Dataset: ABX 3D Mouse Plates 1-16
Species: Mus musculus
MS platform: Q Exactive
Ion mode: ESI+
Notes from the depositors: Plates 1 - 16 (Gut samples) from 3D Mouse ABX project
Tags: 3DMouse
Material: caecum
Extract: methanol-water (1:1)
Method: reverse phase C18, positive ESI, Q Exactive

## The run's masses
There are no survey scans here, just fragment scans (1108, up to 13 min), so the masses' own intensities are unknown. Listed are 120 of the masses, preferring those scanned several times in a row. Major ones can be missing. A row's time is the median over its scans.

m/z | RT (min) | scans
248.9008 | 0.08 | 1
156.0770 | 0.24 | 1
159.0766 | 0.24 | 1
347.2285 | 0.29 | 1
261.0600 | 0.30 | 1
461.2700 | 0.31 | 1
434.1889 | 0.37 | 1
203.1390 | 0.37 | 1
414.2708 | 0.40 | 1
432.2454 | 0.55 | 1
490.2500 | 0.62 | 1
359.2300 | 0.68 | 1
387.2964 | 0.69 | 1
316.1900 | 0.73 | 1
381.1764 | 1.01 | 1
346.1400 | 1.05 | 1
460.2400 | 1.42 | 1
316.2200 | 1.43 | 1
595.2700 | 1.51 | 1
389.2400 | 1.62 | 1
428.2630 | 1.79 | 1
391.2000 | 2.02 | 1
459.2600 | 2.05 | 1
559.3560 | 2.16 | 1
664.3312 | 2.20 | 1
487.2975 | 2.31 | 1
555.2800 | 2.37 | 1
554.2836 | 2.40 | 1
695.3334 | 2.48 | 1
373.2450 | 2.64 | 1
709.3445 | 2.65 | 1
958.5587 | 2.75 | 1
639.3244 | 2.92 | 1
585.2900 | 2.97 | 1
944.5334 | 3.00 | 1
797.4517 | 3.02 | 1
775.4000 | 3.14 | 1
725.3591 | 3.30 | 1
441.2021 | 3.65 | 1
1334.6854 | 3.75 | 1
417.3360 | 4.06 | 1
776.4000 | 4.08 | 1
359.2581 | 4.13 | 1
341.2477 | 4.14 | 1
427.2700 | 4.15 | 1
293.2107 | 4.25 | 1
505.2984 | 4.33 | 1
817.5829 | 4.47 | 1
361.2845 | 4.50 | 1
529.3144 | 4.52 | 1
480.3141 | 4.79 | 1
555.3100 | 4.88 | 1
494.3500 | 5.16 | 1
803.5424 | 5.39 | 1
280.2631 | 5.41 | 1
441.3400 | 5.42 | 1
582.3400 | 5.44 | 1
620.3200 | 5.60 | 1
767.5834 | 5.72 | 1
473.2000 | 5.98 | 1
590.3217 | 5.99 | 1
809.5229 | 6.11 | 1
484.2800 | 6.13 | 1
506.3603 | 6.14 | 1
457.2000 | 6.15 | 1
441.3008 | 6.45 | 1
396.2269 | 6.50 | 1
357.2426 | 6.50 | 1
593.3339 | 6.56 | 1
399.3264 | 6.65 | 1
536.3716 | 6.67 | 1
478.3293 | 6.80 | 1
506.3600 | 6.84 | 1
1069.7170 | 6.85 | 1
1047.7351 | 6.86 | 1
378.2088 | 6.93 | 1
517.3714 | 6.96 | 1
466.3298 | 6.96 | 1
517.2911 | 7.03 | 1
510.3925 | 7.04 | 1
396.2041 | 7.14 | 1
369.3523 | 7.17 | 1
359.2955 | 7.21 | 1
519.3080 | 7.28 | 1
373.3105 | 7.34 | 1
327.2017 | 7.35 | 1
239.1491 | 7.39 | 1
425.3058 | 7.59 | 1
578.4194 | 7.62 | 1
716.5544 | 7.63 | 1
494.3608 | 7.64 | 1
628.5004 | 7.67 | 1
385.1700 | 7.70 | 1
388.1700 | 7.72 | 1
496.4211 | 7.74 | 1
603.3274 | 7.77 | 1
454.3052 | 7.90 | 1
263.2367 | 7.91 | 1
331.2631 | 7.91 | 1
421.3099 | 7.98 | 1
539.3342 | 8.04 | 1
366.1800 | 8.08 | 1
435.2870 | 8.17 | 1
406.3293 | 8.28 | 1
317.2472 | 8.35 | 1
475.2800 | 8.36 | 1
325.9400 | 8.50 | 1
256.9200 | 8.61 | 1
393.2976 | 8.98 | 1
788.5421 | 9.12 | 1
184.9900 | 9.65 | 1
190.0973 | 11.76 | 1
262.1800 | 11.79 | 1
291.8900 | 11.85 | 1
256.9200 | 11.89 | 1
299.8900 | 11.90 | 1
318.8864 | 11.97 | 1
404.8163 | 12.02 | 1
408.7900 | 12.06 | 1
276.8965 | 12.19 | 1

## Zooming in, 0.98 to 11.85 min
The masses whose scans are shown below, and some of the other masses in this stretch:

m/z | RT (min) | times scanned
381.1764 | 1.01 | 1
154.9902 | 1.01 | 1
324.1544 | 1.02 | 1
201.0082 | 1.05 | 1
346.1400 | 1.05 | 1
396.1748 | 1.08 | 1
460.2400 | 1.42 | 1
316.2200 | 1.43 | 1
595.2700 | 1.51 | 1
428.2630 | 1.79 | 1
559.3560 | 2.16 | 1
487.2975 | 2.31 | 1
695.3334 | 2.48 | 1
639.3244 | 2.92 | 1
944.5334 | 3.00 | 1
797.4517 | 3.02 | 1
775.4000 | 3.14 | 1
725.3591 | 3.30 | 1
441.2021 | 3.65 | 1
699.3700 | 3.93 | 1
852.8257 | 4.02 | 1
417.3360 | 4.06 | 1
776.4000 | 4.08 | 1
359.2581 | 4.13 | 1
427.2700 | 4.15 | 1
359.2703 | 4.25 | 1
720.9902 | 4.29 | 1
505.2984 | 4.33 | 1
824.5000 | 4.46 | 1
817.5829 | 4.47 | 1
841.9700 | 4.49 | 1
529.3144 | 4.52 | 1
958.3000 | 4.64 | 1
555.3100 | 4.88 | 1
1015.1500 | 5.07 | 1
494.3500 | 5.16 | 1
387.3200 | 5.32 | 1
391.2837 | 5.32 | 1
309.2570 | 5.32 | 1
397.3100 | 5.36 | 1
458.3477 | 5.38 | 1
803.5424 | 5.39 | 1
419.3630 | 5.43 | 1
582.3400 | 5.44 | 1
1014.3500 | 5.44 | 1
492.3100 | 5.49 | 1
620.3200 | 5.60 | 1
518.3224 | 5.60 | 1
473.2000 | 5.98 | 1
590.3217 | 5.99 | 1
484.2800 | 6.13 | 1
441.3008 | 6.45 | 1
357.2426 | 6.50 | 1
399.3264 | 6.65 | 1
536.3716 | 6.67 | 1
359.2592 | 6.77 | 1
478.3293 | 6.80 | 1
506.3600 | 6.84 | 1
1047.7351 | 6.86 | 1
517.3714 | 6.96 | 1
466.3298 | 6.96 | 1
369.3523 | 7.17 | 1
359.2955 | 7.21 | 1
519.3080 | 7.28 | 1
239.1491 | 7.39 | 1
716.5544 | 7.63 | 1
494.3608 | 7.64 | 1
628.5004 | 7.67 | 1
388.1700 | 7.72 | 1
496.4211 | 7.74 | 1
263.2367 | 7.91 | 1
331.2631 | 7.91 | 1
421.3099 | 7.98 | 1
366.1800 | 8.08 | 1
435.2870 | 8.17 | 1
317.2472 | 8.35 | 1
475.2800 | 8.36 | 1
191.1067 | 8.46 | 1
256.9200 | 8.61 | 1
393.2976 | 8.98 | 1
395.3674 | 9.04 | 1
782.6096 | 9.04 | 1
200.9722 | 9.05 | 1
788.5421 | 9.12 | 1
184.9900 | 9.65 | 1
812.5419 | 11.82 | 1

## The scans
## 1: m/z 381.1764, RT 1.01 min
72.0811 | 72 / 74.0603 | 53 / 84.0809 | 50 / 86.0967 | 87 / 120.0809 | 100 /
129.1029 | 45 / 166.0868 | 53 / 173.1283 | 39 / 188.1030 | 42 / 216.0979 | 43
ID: C17H25N4O6+; most likely C17H24N4O6 as [M+H]+. No structure assigned. This scan alone may not settle the call.
Peak formulas, by exact mass:
  216.0979 C8H14N3O4+ (loss of C9H11NO2)
  188.1030 C7H14N3O3+ (loss of C10H11NO3)
  173.1283 C8H17N2O2+
  166.0868 C9H12NO2+
  129.1029 C6H13N2O+
  120.0809 C8H10N+
  86.0967 C5H12N+
  84.0809 C5H10N+
  74.0603 C3H8NO+
  72.0811 C4H10N+

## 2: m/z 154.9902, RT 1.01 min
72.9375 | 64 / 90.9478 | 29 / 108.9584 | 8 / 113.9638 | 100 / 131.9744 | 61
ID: Likely inorganic or metal-containing ion.

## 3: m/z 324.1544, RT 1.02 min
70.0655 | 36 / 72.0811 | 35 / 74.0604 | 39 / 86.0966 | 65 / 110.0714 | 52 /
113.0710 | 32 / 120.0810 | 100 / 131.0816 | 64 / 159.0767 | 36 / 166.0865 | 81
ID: [M+H]+ of C15H21N3O5; a weak lead is Gly-Thr-Phe, CC(O)C(NC(=O)CN)C(=O)NC(Cc1ccccc1)C(=O)O or something close to it.
Peak formulas, by exact mass:
  166.0865 C9H12NO2+ (loss of C6H10N2O3)
  159.0767 C6H11N2O3+ (loss of C9H11NO2)
  131.0816 C5H11N2O2+ (loss of C10H11NO3)
  120.0810 C8H10N+
  113.0710 C5H9N2O+
  110.0714 C5H8N3+
  86.0966 C5H12N+
  74.0604 C3H8NO+
  72.0811 C4H10N+
  70.0655 C4H8N+

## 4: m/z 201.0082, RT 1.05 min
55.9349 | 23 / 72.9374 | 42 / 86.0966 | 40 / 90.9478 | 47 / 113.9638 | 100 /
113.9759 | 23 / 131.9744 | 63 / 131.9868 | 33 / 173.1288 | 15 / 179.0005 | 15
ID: Likely inorganic or metal-containing ion.

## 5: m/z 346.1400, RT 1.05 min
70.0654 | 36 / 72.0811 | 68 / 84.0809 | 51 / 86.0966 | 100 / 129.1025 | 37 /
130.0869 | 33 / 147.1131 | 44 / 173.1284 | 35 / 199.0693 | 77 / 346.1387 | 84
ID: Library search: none. No confident formula. Fragments with one fitting formula: 147.1131 C6H15N2O2+, 130.0869 C6H12NO2+, 129.1025 C6H13N2O+, 86.0966 C5H12N+, 84.0809 C5H10N+, 72.0811 C4H10N+, 70.0654 C4H8N+. Possible markers: 86.0966 (leucine or isoleucine immonium), 84.0809 (lysine or pipecolate immonium), 70.0654 (proline immonium).

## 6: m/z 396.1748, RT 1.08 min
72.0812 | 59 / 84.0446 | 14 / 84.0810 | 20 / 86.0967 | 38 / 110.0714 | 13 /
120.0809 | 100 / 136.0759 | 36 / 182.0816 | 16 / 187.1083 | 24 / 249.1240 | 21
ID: C18H26N3O7+; most likely C18H25N3O7 as [M+H]+. No structure assigned. This scan alone may not settle the call.
Peak formulas, by exact mass:
  249.1240 C13H17N2O3+ (loss of C5H9NO4)
  187.1083 C8H15N2O3+
  182.0816 C9H12NO3+
  136.0759 C8H10NO+
  120.0809 C8H10N+
  110.0714 C5H8N3+
  86.0967 C5H12N+
  84.0810 C5H10N+
  84.0446 C4H6NO+
  72.0812 C4H10N+
Ranked candidates for C18H25N3O7 [M+H]+:
  Glu-Thr-Phe, CC(O)C(NC(=O)C(N)CCC(=O)O)C(=O)NC(Cc1ccccc1)C(=O)O: 0.39
  Thr-Glu-Phe, CC(O)C(N)C(=O)NC(CCC(=O)O)C(=O)NC(Cc1ccccc1)C(=O)O: 0.03
  other: 0.58

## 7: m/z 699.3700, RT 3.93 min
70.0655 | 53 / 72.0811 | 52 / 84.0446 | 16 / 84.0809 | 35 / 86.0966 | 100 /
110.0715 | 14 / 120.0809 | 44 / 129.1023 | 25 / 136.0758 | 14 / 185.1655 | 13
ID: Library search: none. Ranked ion formulas (unconfirmed): C34H55N2O13+, score 0.14. Fragments with one fitting formula: 120.0809 C8H10N+, 86.0966 C5H12N+, 84.0809 C5H10N+, 84.0446 C4H6NO+, 72.0811 C4H10N+, 70.0655 C4H8N+. Possible markers: 120.0809 (phenylalanine immonium), 86.0966 (leucine or isoleucine immonium), 84.0809 (lysine or pipecolate immonium).

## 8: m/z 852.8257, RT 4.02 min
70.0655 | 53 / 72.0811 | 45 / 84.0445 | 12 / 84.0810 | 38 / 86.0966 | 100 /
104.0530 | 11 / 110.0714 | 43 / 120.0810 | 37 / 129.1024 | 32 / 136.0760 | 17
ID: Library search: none. No confident formula. Fragments with one fitting formula: 136.0760 C8H10NO+, 120.0810 C8H10N+, 110.0714 C5H8N3+, 86.0966 C5H12N+, 84.0810 C5H10N+, 84.0445 C4H6NO+, 72.0811 C4H10N+, 70.0655 C4H8N+. Possible markers: 136.0760 (tyrosine immonium), 120.0810 (phenylalanine immonium), 110.0714 (histidine immonium).

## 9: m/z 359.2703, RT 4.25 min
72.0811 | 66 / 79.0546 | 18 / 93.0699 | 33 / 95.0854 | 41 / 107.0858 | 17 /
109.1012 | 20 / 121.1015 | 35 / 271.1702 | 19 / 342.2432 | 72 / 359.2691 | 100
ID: Tentative composition C22H35N2O2+.
Peak formulas, by exact mass:
  359.2691 C22H35N2O2+ (precursor)
  342.2432 C22H32NO2+ (loss of NH3)
  271.1702 C18H23O2+ (loss of C4H12N2)
  121.1015 C9H13+
  109.1012 C8H13+
  107.0858 C8H11+
  95.0854 C7H11+
  93.0699 C7H9+
  79.0546 C6H7+
  72.0811 C4H10N+

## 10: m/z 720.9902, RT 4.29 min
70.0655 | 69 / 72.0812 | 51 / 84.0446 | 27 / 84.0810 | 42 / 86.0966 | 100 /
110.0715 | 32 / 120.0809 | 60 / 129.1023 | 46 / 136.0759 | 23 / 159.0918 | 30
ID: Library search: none. No confident formula. Fragments with one fitting formula: 159.0918 C10H11N2+, 136.0759 C8H10NO+, 120.0809 C8H10N+, 86.0966 C5H12N+, 84.0810 C5H10N+, 84.0446 C4H6NO+, 72.0812 C4H10N+, 70.0655 C4H8N+. Possible markers: 159.0918 (tryptophan immonium), 136.0759 (tyrosine immonium), 120.0809 (phenylalanine immonium).

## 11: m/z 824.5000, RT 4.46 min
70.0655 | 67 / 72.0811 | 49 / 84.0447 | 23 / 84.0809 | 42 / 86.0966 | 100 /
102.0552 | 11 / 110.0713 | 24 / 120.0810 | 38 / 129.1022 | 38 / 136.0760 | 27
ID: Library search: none. No confident formula. Fragments with one fitting formula: 136.0760 C8H10NO+, 120.0810 C8H10N+, 110.0713 C5H8N3+, 102.0552 C4H8NO2+, 86.0966 C5H12N+, 84.0809 C5H10N+, 84.0447 C4H6NO+, 72.0811 C4H10N+, 70.0655 C4H8N+. Possible markers: 136.0760 (tyrosine immonium), 120.0810 (phenylalanine immonium), 110.0713 (histidine immonium).

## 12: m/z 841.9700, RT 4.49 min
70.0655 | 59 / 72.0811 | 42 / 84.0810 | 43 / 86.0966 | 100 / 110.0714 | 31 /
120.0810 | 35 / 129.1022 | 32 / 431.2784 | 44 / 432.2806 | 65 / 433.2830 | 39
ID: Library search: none. No confident formula. Fragments with one fitting formula: 120.0810 C8H10N+, 86.0966 C5H12N+, 84.0810 C5H10N+, 72.0811 C4H10N+, 70.0655 C4H8N+. Possible markers: 120.0810 (phenylalanine immonium), 86.0966 (leucine or isoleucine immonium), 84.0810 (lysine or pipecolate immonium).

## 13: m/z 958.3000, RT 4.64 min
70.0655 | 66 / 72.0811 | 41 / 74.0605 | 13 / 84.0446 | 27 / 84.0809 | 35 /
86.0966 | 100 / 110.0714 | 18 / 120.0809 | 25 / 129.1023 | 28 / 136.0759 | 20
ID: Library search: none. No confident formula. Fragments with one fitting formula: 136.0759 C8H10NO+, 120.0809 C8H10N+, 86.0966 C5H12N+, 84.0809 C5H10N+, 84.0446 C4H6NO+, 74.0605 C3H8NO+, 72.0811 C4H10N+, 70.0655 C4H8N+. Possible markers: 136.0759 (tyrosine immonium), 120.0809 (phenylalanine immonium), 86.0966 (leucine or isoleucine immonium).

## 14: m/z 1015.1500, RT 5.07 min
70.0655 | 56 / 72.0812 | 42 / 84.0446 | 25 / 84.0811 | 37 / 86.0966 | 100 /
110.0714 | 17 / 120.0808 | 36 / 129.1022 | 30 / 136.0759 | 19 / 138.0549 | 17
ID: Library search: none. No confident formula. Fragments with one fitting formula: 136.0759 C8H10NO+, 120.0808 C8H10N+, 86.0966 C5H12N+, 84.0811 C5H10N+, 84.0446 C4H6NO+, 72.0812 C4H10N+, 70.0655 C4H8N+. Possible markers: 136.0759 (tyrosine immonium), 120.0808 (phenylalanine immonium), 86.0966 (leucine or isoleucine immonium).

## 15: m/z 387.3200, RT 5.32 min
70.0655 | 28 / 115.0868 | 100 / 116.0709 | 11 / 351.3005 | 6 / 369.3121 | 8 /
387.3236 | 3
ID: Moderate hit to 3-hydroxyhexadecanoyl ornithine, C(CCC)CCCCCCCCCC(O)CC(=O)NC(CCCN)C(=O)O; C21H42N2O4 as [M+H]+. The formula is firmer than the structure. The spectrum does not separate it from (3-hydroxypentadecanoyl)lysine.
Peak formulas, by exact mass:
  387.3236 C21H43N2O4+ (precursor)
  369.3121 C21H41N2O3+ (loss of H2O)
  351.3005 C21H39N2O2+ (loss of 2 H2O)
  116.0709 C5H10NO2+
  115.0868 C5H11N2O+
  70.0655 C4H8N+

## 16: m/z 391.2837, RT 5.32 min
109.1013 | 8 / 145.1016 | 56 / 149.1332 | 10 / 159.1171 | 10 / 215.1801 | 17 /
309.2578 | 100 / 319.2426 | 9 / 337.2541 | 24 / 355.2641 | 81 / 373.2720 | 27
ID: Level 2: 12-Ketolithocholic acid | C24H38O4 | [M+H]+ | CC(CCC(=O)O)C1CCC2C3CCC4CC(O)CCC4(C)C3CC(=O)C12C.
Peak formulas, by exact mass:
  355.2641 C24H35O2+ (loss of 2 H2O)
  337.2541 C24H33O+ (loss of 3 H2O)
  319.2426 C24H31+
  309.2578 C23H33+
  215.1801 C16H23+ (loss of C8H16O4)
  159.1171 C12H15+
  149.1332 C11H17+
  145.1016 C11H13+
  109.1013 C8H13+

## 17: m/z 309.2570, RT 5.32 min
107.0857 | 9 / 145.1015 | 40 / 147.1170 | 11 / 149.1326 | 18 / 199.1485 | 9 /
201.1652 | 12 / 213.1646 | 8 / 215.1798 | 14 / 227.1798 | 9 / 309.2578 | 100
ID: The ion is C23H33+. May be an in-source fragment.
Peak formulas, by exact mass:
  309.2578 C23H33+ (precursor)
  227.1798 C17H23+ (loss of C6H10)
  215.1798 C16H23+ (loss of C7H10)
  213.1646 C16H21+ (loss of C7H12)
  199.1485 C15H19+ (loss of C8H14)
  149.1326 C11H17+ (loss of C12H16)
  147.1170 C11H15+ (loss of C12H18)
  145.1015 C11H13+ (loss of C12H20)
  107.0857 C8H11+

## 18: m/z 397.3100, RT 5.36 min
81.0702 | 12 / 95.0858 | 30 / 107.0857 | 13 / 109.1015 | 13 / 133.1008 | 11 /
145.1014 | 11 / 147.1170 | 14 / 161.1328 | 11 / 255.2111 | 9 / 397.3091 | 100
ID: The ion is C27H41O2+. Class: Steroids and steroid derivatives.
Peak formulas, by exact mass:
  397.3091 C27H41O2+ (precursor)
  255.2111 C19H27+ (loss of C8H14O2)
  161.1328 C12H17+
  147.1170 C11H15+
  145.1014 C11H13+
  133.1008 C10H13+
  109.1015 C8H13+
  107.0857 C8H11+
  95.0858 C7H11+
  81.0702 C6H9+

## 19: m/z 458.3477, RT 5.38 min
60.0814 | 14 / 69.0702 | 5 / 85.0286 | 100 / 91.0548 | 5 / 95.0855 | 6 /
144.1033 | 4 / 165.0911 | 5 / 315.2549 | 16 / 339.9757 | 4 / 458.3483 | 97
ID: Fragments are those of a acylcarnitine. Mass fits CAR 18:1;O2, C25H47NO6, as [M+H]+.
Peak formulas, by exact mass:
  458.3483 C25H48NO6+ (precursor)
  315.2549 C18H35O4+ (loss of C7H13NO2)
  165.0911 C10H13O2+
  95.0855 C7H11+
  91.0548 C7H7+
  85.0286 C4H5O2+
  69.0702 C5H9+
  60.0814 C3H10N+

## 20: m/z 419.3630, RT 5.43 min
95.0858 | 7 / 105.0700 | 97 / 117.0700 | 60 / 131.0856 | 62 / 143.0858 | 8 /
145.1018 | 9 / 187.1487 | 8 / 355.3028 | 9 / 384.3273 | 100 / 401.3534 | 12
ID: C26H47N2O2+; most likely C26H46N2O2 as [M+H]+. No structure assigned.
Peak formulas, by exact mass:
  401.3534 C26H45N2O+ (loss of H2O)
  384.3273 C26H42NO+ (loss of H2O + NH3)
  187.1487 C14H19+
  145.1018 C11H13+
  143.0858 C11H11+
  131.0856 C10H11+
  117.0700 C9H9+
  105.0700 C8H9+
  95.0858 C7H11+

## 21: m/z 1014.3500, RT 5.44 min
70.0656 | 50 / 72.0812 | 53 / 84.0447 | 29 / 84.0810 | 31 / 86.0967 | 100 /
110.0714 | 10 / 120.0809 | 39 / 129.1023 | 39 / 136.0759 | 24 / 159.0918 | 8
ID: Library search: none. No confident formula. Fragments with one fitting formula: 159.0918 C10H11N2+, 120.0809 C8H10N+, 86.0967 C5H12N+, 84.0810 C5H10N+, 84.0447 C4H6NO+, 72.0812 C4H10N+, 70.0656 C4H8N+. Possible markers: 120.0809 (phenylalanine immonium), 86.0967 (leucine or isoleucine immonium), 84.0810 (lysine or pipecolate immonium).

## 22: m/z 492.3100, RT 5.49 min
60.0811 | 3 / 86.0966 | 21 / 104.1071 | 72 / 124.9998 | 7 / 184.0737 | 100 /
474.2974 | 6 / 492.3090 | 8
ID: [M+H]+ of LPC 16:2, C24H46NO7P (rule-based lipid annotation).
Peak formulas, by exact mass:
  492.3090 C24H47NO7P+ (precursor)
  474.2974 C24H45NO6P+ (loss of H2O)
  184.0737 C5H15NO4P+
  124.9998 C2H6O4P+
  104.1071 C5H14NO+
  86.0966 C5H12N+

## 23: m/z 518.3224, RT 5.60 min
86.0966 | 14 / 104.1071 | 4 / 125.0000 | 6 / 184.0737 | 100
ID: Fragments are those of a lysophosphatidylcholine. Mass fits LPC 18:3, C26H48NO7P, as [M+H]+.
Peak formulas, by exact mass:
  184.0737 C5H15NO4P+
  125.0000 C2H6O4P+
  86.0966 C5H12N+

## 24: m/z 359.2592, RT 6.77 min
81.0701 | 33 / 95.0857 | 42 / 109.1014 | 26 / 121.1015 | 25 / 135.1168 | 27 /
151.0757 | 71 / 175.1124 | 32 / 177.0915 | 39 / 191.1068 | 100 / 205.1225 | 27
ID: Tentative composition C23H35O3+.
Peak formulas, by exact mass:
  205.1225 C13H17O2+ (loss of C10H18O)
  191.1068 C12H15O2+ (loss of C11H20O)
  177.0915 C11H13O2+ (loss of C12H22O)
  175.1124 C12H15O+ (loss of C11H20O2)
  151.0757 C9H11O2+
  135.1168 C10H15+
  121.1015 C9H13+
  109.1014 C8H13+
  95.0857 C7H11+
  81.0701 C6H9+

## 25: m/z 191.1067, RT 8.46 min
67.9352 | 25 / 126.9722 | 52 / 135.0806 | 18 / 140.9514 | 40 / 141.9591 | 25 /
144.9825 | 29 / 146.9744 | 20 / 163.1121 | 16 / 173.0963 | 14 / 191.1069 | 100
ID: The ion is C12H15O2+. May be an in-source fragment.

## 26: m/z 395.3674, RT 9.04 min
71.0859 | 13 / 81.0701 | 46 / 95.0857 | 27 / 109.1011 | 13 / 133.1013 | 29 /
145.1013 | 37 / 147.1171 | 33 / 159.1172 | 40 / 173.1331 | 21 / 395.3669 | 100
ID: C29H47+; most likely C29H50O2 as [M+H-2H2O]+. No structure assigned.
Peak formulas, by exact mass:
  395.3669 C29H47+ (precursor)
  173.1331 C13H17+
  159.1172 C12H15+
  147.1171 C11H15+
  145.1013 C11H13+
  133.1013 C10H13+
  109.1011 C8H13+
  95.0857 C7H11+
  81.0701 C6H9+
  71.0859 C5H11+

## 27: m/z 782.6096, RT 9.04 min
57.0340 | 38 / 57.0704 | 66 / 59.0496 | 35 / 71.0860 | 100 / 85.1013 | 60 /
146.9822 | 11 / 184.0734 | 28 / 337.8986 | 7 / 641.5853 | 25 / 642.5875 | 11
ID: Tentative composition C45H85NO7P+. This scan alone may not settle the call.
Peak formulas, by exact mass:
  641.5853 C43H77O3+ (loss of C2H8NO4P)
  184.0734 C5H15NO4P+
  85.1013 C6H13+
  71.0860 C5H11+
  59.0496 C3H7O+
  57.0704 C4H9+
  57.0340 C3H5O+

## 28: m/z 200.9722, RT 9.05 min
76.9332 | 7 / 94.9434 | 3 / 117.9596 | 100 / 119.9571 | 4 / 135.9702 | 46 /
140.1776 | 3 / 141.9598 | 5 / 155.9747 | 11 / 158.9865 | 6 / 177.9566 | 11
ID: Likely inorganic or metal-containing ion.

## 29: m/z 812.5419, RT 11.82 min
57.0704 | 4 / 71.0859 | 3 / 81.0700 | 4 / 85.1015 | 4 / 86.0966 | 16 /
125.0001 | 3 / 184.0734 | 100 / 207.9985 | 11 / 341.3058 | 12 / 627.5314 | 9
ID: Likely the lipid PS 38:4 (C44H78NO10P, [M+H]+).
Peak formulas, by exact mass:
  341.3058 C21H41O3+
  184.0734 C5H15NO4P+
  86.0966 C5H12N+

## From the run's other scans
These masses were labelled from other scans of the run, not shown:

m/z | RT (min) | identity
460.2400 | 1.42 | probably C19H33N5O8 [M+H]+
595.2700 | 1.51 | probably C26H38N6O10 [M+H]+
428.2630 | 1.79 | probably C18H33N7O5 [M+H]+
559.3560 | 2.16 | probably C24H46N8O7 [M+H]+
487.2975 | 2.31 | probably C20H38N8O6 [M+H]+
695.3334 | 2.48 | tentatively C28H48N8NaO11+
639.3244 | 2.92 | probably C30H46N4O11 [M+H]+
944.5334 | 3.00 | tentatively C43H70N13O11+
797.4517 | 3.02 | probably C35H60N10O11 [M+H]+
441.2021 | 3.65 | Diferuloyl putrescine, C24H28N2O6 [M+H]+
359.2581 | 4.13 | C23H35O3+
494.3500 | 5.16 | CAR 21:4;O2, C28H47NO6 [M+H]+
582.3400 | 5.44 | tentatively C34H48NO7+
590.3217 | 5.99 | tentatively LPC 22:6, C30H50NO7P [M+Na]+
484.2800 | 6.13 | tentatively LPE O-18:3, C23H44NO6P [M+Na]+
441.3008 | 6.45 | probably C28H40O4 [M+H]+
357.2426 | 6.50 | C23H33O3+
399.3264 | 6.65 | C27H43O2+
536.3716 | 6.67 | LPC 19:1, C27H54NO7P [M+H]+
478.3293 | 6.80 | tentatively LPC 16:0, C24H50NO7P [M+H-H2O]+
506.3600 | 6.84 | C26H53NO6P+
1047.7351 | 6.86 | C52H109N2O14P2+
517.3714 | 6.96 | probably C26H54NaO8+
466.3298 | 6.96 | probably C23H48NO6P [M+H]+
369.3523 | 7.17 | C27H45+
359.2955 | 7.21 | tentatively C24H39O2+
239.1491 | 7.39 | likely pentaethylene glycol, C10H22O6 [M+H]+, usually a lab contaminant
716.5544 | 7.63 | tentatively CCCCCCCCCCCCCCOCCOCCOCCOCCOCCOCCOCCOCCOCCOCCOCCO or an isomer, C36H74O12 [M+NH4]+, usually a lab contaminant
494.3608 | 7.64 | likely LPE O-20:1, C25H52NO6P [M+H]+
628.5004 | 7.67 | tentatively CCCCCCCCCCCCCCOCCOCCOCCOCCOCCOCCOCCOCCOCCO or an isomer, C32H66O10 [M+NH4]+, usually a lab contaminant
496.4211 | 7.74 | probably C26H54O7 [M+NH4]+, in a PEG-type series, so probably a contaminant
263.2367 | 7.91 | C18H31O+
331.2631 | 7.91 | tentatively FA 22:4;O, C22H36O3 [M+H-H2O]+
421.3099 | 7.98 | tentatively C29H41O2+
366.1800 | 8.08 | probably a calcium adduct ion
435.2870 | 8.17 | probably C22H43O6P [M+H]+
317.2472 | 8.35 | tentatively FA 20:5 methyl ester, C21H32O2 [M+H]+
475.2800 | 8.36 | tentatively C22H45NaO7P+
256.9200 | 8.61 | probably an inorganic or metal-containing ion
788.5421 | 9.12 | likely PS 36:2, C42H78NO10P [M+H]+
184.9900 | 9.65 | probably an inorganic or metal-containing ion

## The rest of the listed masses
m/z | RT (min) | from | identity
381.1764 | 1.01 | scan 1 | probably C17H24N4O6 [M+H]+
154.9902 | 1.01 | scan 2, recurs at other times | probably an inorganic or metal-containing ion (perhaps background, or a peak's tail)
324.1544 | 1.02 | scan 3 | tentatively Gly-Thr-Phe or an isomer, C15H21N3O5 [M+H]+
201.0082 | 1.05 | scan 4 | probably an inorganic or metal-containing ion
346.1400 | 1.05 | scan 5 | unknown
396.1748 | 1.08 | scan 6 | probably C18H25N3O7 [M+H]+
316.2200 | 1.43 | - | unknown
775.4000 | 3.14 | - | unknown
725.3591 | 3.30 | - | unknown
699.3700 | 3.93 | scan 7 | unknown
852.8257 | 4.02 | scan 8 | unknown
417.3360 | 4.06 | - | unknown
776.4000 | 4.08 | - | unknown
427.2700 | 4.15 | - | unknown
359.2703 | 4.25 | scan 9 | tentatively C22H35N2O2+
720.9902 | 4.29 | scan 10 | unknown
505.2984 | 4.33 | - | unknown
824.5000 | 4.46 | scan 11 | unknown
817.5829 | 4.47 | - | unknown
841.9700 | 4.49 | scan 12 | unknown
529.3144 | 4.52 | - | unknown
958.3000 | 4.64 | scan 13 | unknown
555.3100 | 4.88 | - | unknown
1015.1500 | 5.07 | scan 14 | unknown
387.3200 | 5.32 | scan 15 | tentatively 3-hydroxyhexadecanoyl ornithine or an isomer, C21H42N2O4 [M+H]+
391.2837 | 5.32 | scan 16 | putatively 12-Ketolithocholic acid, C24H38O4 [M+H]+
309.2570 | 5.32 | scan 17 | probably C23H33+
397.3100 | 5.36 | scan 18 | C27H41O2+
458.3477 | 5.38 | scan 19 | CAR 18:1;O2, C25H47NO6 [M+H]+
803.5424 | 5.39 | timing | probably [2M+Na]+ of the molecule that gives 391.2837 (putatively 12-Ketolithocholic acid)
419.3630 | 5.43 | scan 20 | probably C26H46N2O2 [M+H]+
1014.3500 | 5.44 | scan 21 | unknown
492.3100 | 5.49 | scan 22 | LPC 16:2, C24H46NO7P [M+H]+
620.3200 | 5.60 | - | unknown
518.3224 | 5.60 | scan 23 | LPC 18:3, C26H48NO7P [M+H]+
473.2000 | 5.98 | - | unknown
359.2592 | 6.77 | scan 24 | tentatively C23H35O3+
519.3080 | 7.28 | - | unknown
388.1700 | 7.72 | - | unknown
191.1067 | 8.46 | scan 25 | probably C12H15O2+
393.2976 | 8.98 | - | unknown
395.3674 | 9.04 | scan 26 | probably C29H50O2 [M+H-2H2O]+
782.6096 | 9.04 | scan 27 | tentatively C45H85NO7P+
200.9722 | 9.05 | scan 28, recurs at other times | probably an inorganic or metal-containing ion (perhaps background, or a peak's tail)
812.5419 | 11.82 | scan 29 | likely PS 38:4, C44H78NO10P [M+H]+

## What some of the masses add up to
- At 5.32 min, 2 masses probably come from one molecule, putatively 12-Ketolithocholic acid (C24H38O4): 391.2837 [M+H]+ and 803.5424 [2M+Na]+.